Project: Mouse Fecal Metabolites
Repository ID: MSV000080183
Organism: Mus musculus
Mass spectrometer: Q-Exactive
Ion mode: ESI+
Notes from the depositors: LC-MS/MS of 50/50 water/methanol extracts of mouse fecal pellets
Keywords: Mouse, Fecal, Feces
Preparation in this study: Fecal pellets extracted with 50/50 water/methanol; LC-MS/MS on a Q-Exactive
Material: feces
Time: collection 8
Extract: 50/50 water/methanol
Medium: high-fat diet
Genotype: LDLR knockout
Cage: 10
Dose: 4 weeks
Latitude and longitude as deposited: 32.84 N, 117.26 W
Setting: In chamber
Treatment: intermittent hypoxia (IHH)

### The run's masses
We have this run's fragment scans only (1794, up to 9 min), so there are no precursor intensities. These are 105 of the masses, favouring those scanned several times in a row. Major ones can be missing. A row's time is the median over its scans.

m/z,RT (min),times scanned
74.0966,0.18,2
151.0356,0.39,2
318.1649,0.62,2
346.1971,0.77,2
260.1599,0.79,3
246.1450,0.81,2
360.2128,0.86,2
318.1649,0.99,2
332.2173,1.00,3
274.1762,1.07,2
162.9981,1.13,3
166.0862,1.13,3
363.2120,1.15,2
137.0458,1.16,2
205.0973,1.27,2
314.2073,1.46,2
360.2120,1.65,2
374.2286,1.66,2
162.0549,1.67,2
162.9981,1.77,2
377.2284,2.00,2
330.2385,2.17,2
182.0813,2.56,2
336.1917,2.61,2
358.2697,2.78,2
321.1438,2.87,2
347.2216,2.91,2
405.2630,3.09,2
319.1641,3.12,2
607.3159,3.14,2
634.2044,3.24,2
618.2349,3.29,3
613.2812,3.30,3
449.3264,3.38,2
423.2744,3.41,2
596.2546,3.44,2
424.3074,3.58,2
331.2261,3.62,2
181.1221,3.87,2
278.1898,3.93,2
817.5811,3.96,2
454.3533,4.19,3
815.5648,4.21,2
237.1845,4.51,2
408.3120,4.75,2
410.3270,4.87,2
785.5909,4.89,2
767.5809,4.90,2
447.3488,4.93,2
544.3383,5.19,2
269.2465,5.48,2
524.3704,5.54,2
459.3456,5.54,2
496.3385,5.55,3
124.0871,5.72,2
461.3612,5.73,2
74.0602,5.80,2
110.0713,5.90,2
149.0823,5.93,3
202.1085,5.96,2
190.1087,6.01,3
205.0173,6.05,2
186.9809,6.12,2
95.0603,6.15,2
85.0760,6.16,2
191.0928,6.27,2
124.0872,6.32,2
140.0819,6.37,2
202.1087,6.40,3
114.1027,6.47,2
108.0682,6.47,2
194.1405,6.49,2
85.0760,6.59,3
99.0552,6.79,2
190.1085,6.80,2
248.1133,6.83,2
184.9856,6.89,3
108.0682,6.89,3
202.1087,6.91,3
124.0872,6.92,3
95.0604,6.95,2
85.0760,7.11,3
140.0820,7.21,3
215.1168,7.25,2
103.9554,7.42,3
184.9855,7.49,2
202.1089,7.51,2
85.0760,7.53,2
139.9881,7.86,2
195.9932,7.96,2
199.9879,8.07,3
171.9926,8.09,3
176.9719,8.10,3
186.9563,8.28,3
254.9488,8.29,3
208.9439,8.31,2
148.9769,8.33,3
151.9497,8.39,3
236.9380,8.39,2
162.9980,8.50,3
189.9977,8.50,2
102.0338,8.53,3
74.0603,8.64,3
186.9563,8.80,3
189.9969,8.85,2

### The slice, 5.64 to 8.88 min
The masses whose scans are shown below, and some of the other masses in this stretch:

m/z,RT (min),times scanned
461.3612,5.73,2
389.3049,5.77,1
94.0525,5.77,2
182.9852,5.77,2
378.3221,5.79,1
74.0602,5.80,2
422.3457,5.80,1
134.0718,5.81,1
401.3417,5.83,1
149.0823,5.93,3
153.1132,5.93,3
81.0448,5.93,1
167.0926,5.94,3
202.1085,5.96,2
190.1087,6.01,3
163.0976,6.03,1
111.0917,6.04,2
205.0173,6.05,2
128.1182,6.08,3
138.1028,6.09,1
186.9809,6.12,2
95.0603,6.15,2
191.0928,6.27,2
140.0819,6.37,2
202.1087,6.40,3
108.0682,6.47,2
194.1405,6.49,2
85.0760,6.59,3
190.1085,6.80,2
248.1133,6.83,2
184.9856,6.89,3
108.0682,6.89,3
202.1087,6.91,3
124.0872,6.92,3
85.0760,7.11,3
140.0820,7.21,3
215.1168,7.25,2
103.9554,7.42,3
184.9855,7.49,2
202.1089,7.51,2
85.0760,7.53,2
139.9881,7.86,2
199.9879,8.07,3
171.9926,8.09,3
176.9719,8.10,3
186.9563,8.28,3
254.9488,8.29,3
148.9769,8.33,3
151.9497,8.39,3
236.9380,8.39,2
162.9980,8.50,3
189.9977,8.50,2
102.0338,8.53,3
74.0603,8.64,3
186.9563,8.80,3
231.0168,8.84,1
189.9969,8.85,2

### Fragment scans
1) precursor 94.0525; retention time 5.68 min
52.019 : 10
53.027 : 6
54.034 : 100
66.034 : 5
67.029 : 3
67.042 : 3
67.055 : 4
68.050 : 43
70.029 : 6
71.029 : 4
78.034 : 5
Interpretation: Low-mass fragments fit 66.034 C4H4N+, 54.034 C3H4N+, 52.019 C3H2N+.

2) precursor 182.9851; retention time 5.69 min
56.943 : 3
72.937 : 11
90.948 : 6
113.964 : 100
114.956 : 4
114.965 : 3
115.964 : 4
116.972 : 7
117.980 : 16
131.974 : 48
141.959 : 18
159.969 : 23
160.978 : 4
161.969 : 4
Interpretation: Likely inorganic or metal-containing ion.

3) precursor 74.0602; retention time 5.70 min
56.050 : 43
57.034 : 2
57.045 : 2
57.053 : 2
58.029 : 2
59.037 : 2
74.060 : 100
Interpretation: Likely formula C3H7NO ([M+H]+, ion C3H8NO+).
Fragment ions:
- 74.060 = C3H8NO+ (precursor)
- 58.029 = C2H4NO+ (loss of CH4)
- 57.034 = C3H5O+ (loss of NH3)
- 56.050 = C3H6N+ (loss of H2O)
Candidates for C3H7NO [M+H]+, with the chance of each:
- 0.42 Aminoacetone, CC(=O)CN
- 0.06 Acetone oxime, CC(C)=NO
- 0.03 N-Methylacetamide, CNC(C)=O
- 0.03 3-Aminopropanal, NCCC=O
- 0.46 not listed

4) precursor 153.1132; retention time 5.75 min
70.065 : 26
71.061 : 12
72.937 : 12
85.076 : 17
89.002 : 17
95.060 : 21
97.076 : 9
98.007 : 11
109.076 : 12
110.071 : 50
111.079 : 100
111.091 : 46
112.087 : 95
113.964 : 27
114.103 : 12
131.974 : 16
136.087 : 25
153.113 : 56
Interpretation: The ion is C7H13N4+.
Fragment ions:
- 153.113 = C7H13N4+ (precursor)
- 136.087 = C7H10N3+ (loss of NH3)
- 114.103 = C5H12N3+ (loss of C2HN)
- 112.087 = C5H10N3+ (loss of C2H3N)
- 111.091 = C6H11N2+ (loss of CH2N2)
- 110.071 = C5H8N3+ (loss of C2H5N)
- 109.076 = C6H9N2+ (loss of CH4N2)
- 97.076 = C5H9N2+ (loss of C2H4N2)
- 95.060 = C5H7N2+ (loss of C2H6N2)
- 85.076 = C4H9N2+ (loss of C3H4N2)
- 71.061 = C3H7N2+ (loss of C4H6N2)
- 70.065 = C4H8N+ (loss of C3H5N3)

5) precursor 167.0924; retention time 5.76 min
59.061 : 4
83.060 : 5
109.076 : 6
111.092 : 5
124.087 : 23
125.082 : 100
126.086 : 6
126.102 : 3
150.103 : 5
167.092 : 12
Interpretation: Likely formula C7H10N4O ([M+H]+, ion C7H11N4O+).
Fragment ions:
- 167.092 = C7H11N4O+ (precursor)
- 125.082 = C5H9N4+ (loss of C2H2O)
- 124.087 = C6H10N3+ (loss of HNCO)
- 111.092 = C6H11N2+ (loss of CN2O)
- 109.076 = C6H9N2+ (loss of CH2N2O)
- 83.060 = C4H7N2+ (loss of C3H4N2O)
Candidates for C7H10N4O [M+H]+, with the chance of each:
- 0.06 CC(=O)Nc1nc(C)nc(C)n1 (in silico)
- 0.05 CC(=O)Nc1nnc(C)c(C)n1 (in silico)
- 0.04 N-[6-(methylamino)pyrimidin-4-yl]acetamide, CNc1cc(NC(C)=O)ncn1
- 0.85 not listed

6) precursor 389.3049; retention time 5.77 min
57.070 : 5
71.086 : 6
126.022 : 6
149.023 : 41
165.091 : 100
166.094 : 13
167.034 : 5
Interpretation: Likely formula C25H40O3 ([M+H]+, ion C25H41O3+). Likely class: Benzopyrans.
Fragment ions:
- 165.091 = C10H13O2+
- 149.023 = C8H5O3+
- 71.086 = C5H11+
- 57.070 = C4H9+
Candidates for C25H40O3 [M+H]+, with the chance of each:
- 0.45 CC(=O)C(C)CCCC(C)CCCC1(C)CCc2c(C)c(O)c(C)c(C)c2O1
- 0.04 CCCCCCCCCCC1(C)CCc2c(C)c(OC(C)=O)c(C)c(C)c2O1
- 0.03 Cc1c(C)c2c(c(C)c1O)CCC(C)(CCCC(C)CCCC(C)CC=O)O2 (in silico)
- 0.48 not listed

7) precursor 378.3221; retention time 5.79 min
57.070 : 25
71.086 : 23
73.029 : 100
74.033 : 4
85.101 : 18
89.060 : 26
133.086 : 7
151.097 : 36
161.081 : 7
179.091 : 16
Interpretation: Likely formula C20H40O5 ([M+NH4]+, ion C20H44NO5+).
Fragment ions:
- 179.091 = C7H15O5+
- 161.081 = C7H13O4+
- 151.097 = C6H15O4+
- 85.101 = C6H13+
- 73.029 = C3H5O2+
- 71.086 = C5H11+
- 57.070 = C4H9+
Candidates for C20H40O5 [M+NH4]+, with the chance of each:
- 0.17 CCCCCCCCCCCCCOCCOCCOCCOC=O (in silico)
- 0.83 not listed

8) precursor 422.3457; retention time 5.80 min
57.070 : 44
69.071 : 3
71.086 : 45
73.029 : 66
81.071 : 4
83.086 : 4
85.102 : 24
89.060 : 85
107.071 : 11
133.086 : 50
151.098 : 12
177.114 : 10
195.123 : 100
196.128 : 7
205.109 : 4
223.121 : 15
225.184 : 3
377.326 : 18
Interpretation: Likely formula C22H44O6 ([M+NH4]+, ion C22H48NO6+).
Fragment ions:
- 377.326 = C21H45O5+ (loss of CH3NO)
- 195.123 = C8H19O5+
- 107.071 = C4H11O3+
- 85.102 = C6H13+
- 83.086 = C6H11+
- 81.071 = C6H9+
- 73.029 = C3H5O2+
- 71.086 = C5H11+
- 57.070 = C4H9+
Candidates for C22H44O6 [M+NH4]+, with the chance of each:
- 0.20 CCCCCCCCCCCCCOCCOCCOCCOCCOC=O (in silico)
- 0.80 not listed

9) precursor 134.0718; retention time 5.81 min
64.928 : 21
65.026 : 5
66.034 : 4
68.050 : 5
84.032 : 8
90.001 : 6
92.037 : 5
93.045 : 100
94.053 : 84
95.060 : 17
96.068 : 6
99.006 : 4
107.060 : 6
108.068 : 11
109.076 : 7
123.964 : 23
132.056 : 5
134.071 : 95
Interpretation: The ion is C7H8N3+.
Fragment ions:
- 134.071 = C7H8N3+ (precursor)
- 107.060 = C6H7N2+ (loss of HCN)
- 95.060 = C5H7N2+ (loss of C2HN)
- 93.045 = C5H5N2+ (loss of C2H3N)
- 68.050 = C4H6N+ (loss of C3H2N2)

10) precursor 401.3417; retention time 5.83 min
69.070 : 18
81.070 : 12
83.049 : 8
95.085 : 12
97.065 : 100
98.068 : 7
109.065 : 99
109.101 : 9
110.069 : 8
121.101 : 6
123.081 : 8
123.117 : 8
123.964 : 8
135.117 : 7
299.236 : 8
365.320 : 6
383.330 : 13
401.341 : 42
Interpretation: The ion is C27H45O2+.
Fragment ions:
- 401.341 = C27H45O2+ (precursor)
- 383.330 = C27H43O+ (loss of H2O)
- 365.320 = C27H41+ (loss of 2 H2O)
- 299.236 = C21H31O+
- 135.117 = C10H15+
- 123.117 = C9H15+
- 123.081 = C8H11O+
- 121.101 = C9H13+
- 109.101 = C8H13+
- 109.065 = C7H9O+
- 97.065 = C6H9O+
- 95.085 = C7H11+
- 83.049 = C5H7O+
- 81.070 = C6H9+
- 69.070 = C5H9+

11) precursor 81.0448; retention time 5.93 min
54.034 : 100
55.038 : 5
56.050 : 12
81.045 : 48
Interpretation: Likely formula C4H4N2 ([M+H]+, ion C4H5N2+).
Fragment ions:
- 81.045 = C4H5N2+ (precursor)
- 54.034 = C3H4N+ (loss of HCN)
Candidates for C4H4N2 [M+H]+, with the chance of each:
- 0.32 Pyrazine, c1cnccn1
- 0.26 Pyrimidine, c1cncnc1
- 0.06 Pyridazine, c1ccnnc1
- 0.36 not listed

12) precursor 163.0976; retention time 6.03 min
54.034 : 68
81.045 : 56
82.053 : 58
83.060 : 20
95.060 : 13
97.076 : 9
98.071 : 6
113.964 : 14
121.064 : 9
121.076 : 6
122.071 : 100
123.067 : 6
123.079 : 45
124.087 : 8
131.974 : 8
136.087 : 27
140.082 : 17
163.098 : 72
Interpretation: The ion is C8H11N4+.
Fragment ions:
- 163.098 = C8H11N4+ (precursor)
- 136.087 = C7H10N3+ (loss of HCN)
- 124.087 = C6H10N3+ (loss of C2HN)
- 123.067 = C5H7N4+ (loss of C3H4)
- 122.071 = C6H8N3+ (loss of C2H3N)
- 121.076 = C7H9N2+ (loss of CH2N2)
- 98.071 = C4H8N3+ (loss of C4H3N)
- 97.076 = C5H9N2+ (loss of C3H2N2)
- 95.060 = C5H7N2+ (loss of C3H4N2)
- 83.060 = C4H7N2+ (loss of C4H4N2)
- 81.045 = C4H5N2+ (loss of C4H6N2)
- 54.034 = C3H4N+

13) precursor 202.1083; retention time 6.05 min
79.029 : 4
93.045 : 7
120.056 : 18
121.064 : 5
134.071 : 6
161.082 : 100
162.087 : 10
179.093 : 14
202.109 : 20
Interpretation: The ion is C10H12N5+.
Fragment ions:
- 202.109 = C10H12N5+ (precursor)
- 161.082 = C8H9N4+ (loss of C2H3N)
- 134.071 = C7H8N3+ (loss of C3H4N2)
- 120.056 = C6H6N3+ (loss of C4H6N2)
- 93.045 = C5H5N2+
- 79.029 = C4H3N2+

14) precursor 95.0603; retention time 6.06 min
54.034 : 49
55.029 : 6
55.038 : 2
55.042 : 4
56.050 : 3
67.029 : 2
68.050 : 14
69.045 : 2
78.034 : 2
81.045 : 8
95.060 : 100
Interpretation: The ion is C5H7N2+.
Fragment ions:
- 95.060 = C5H7N2+ (precursor)
- 81.045 = C4H5N2+ (loss of CH2)
- 69.045 = C3H5N2+ (loss of C2H2)
- 68.050 = C4H6N+ (loss of HCN)
- 56.050 = C3H6N+ (loss of C2HN)
- 55.029 = C2H3N2+ (loss of C3H4)
- 54.034 = C3H4N+ (loss of C2H3N)

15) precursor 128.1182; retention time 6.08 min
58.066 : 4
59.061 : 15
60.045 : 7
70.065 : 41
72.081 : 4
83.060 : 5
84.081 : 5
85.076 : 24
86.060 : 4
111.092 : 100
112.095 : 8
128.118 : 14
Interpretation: The ion is C6H14N3+.
Fragment ions:
- 128.118 = C6H14N3+ (precursor)
- 111.092 = C6H11N2+ (loss of NH3)
- 85.076 = C4H9N2+ (loss of C2H5N)
- 84.081 = C5H10N+ (loss of CH4N2)
- 83.060 = C4H7N2+ (loss of C2H7N)
- 72.081 = C4H10N+ (loss of C2H4N2)
- 70.065 = C4H8N+ (loss of C2H6N2)
- 59.061 = C2H7N2+ (loss of C4H7N)
Candidates for C6H13N3 [M+H]+, with the chance of each:
- 0.10 2-(2-methyl-4,5-dihydroimidazol-1-yl)ethanamine, CC1=NCCN1CCN
- 0.90 not listed

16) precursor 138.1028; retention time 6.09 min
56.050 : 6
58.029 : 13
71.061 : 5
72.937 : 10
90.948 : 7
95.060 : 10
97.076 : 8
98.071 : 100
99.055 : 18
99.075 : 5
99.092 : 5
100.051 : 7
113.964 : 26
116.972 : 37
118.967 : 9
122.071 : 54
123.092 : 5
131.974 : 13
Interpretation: The ion is C7H12N3+.
Fragment ions:
- 122.071 = C6H8N3+ (loss of CH4)
- 99.092 = C5H11N2+ (loss of C2HN)
- 98.071 = C4H8N3+ (loss of C3H4)
- 97.076 = C5H9N2+ (loss of C2H3N)
- 95.060 = C5H7N2+ (loss of C2H5N)
- 71.061 = C3H7N2+ (loss of C4H5N)
- 56.050 = C3H6N+ (loss of C4H6N2)

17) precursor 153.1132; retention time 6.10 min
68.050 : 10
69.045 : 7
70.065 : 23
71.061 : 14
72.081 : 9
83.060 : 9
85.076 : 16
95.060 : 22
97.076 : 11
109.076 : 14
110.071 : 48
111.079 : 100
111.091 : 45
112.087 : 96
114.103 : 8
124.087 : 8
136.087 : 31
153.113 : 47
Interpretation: The ion is C7H13N4+.
Fragment ions:
- 153.113 = C7H13N4+ (precursor)
- 136.087 = C7H10N3+ (loss of NH3)
- 124.087 = C6H10N3+ (loss of CH3N)
- 114.103 = C5H12N3+ (loss of C2HN)
- 112.087 = C5H10N3+ (loss of C2H3N)
- 111.091 = C6H11N2+ (loss of CH2N2)
- 110.071 = C5H8N3+ (loss of C2H5N)
- 109.076 = C6H9N2+ (loss of CH4N2)
- 97.076 = C5H9N2+ (loss of C2H4N2)
- 95.060 = C5H7N2+ (loss of C2H6N2)
- 85.076 = C4H9N2+ (loss of C3H4N2)
- 83.060 = C4H7N2+ (loss of C3H6N2)
- 72.081 = C4H10N+ (loss of C3H3N3)
- 71.061 = C3H7N2+ (loss of C4H6N2)
- 70.065 = C4H8N+ (loss of C3H5N3)
- 69.045 = C3H5N2+ (loss of C4H8N2)
- 68.050 = C4H6N+ (loss of C3H7N3)

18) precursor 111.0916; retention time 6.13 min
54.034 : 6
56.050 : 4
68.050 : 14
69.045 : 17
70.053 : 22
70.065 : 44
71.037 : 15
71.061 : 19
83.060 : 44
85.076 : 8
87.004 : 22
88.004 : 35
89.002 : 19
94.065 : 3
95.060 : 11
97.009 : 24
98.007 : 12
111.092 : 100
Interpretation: The ion is C6H11N2+.
Fragment ions:
- 111.092 = C6H11N2+ (precursor)
- 95.060 = C5H7N2+ (loss of CH4)
- 94.065 = C6H8N+ (loss of NH3)
- 85.076 = C4H9N2+ (loss of C2H2)
- 83.060 = C4H7N2+ (loss of C2H4)
- 71.061 = C3H7N2+ (loss of C3H4)
- 70.065 = C4H8N+ (loss of C2H3N)
- 69.045 = C3H5N2+ (loss of C3H6)
- 68.050 = C4H6N+ (loss of C2H5N)
- 56.050 = C3H6N+ (loss of C3H5N)
- 54.034 = C3H4N+ (loss of C3H7N)

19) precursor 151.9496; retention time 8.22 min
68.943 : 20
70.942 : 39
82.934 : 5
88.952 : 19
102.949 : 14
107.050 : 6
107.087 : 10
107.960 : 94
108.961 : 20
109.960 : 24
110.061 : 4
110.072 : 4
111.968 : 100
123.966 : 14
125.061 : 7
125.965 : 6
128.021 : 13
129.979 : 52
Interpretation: Likely inorganic or metal-containing ion.

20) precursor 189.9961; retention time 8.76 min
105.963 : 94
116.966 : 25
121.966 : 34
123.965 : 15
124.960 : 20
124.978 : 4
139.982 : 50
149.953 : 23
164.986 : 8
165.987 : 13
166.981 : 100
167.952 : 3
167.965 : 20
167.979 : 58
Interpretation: Likely inorganic or metal-containing ion.

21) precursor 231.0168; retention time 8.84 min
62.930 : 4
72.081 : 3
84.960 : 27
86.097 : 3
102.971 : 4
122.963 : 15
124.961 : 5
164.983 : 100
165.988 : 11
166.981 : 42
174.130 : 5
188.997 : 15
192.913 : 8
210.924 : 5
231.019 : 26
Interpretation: Likely inorganic or metal-containing ion.

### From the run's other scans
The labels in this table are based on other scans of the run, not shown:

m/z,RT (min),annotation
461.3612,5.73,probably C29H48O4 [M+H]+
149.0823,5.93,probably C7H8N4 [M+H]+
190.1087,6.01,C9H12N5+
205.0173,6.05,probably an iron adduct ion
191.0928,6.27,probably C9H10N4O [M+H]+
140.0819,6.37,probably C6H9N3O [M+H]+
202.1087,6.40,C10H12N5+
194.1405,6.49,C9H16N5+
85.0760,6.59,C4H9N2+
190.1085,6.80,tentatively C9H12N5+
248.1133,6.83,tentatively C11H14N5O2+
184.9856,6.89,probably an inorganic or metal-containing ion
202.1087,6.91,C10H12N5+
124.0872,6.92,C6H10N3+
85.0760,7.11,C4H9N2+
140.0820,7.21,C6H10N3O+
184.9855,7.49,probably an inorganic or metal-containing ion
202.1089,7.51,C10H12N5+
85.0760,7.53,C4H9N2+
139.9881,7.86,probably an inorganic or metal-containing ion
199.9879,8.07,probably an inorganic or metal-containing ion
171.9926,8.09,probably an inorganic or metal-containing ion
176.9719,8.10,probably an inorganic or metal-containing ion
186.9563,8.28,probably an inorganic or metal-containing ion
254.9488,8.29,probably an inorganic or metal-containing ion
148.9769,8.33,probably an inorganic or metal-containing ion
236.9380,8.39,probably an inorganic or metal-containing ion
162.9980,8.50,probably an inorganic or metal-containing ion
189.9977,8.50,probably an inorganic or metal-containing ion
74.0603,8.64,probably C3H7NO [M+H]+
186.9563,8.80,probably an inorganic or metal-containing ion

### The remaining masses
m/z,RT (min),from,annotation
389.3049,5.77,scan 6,probably C25H40O3 [M+H]+
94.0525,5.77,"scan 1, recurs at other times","not assigned (perhaps background, or a peak's tail)"
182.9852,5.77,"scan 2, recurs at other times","probably an inorganic or metal-containing ion (perhaps background, or a peak's tail)"
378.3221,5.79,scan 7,probably C20H40O5 [M+NH4]+
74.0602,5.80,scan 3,probably C3H7NO [M+H]+
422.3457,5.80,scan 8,probably C22H44O6 [M+NH4]+
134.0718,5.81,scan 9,C7H8N3+
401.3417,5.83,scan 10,C27H45O2+
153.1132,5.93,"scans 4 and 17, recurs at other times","C7H13N4+ (perhaps background, or a peak's tail)"
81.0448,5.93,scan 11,probably C4H4N2 [M+H]+
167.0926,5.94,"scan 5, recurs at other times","probably C7H10N4O [M+H]+ (perhaps background, or a peak's tail)"
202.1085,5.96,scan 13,C10H12N5+
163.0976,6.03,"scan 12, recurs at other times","C8H11N4+ (perhaps background, or a peak's tail)"
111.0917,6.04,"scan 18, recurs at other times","C6H11N2+ (perhaps background, or a peak's tail)"
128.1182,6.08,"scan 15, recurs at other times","C6H14N3+ (perhaps background, or a peak's tail)"
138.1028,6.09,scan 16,C7H12N3+
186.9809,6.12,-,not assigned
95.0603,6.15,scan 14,C5H7N2+
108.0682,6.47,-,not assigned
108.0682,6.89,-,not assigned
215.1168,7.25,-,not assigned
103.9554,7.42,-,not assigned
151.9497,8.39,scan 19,probably an inorganic or metal-containing ion
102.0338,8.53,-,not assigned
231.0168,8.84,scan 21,probably an inorganic or metal-containing ion
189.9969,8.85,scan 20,probably an inorganic or metal-containing ion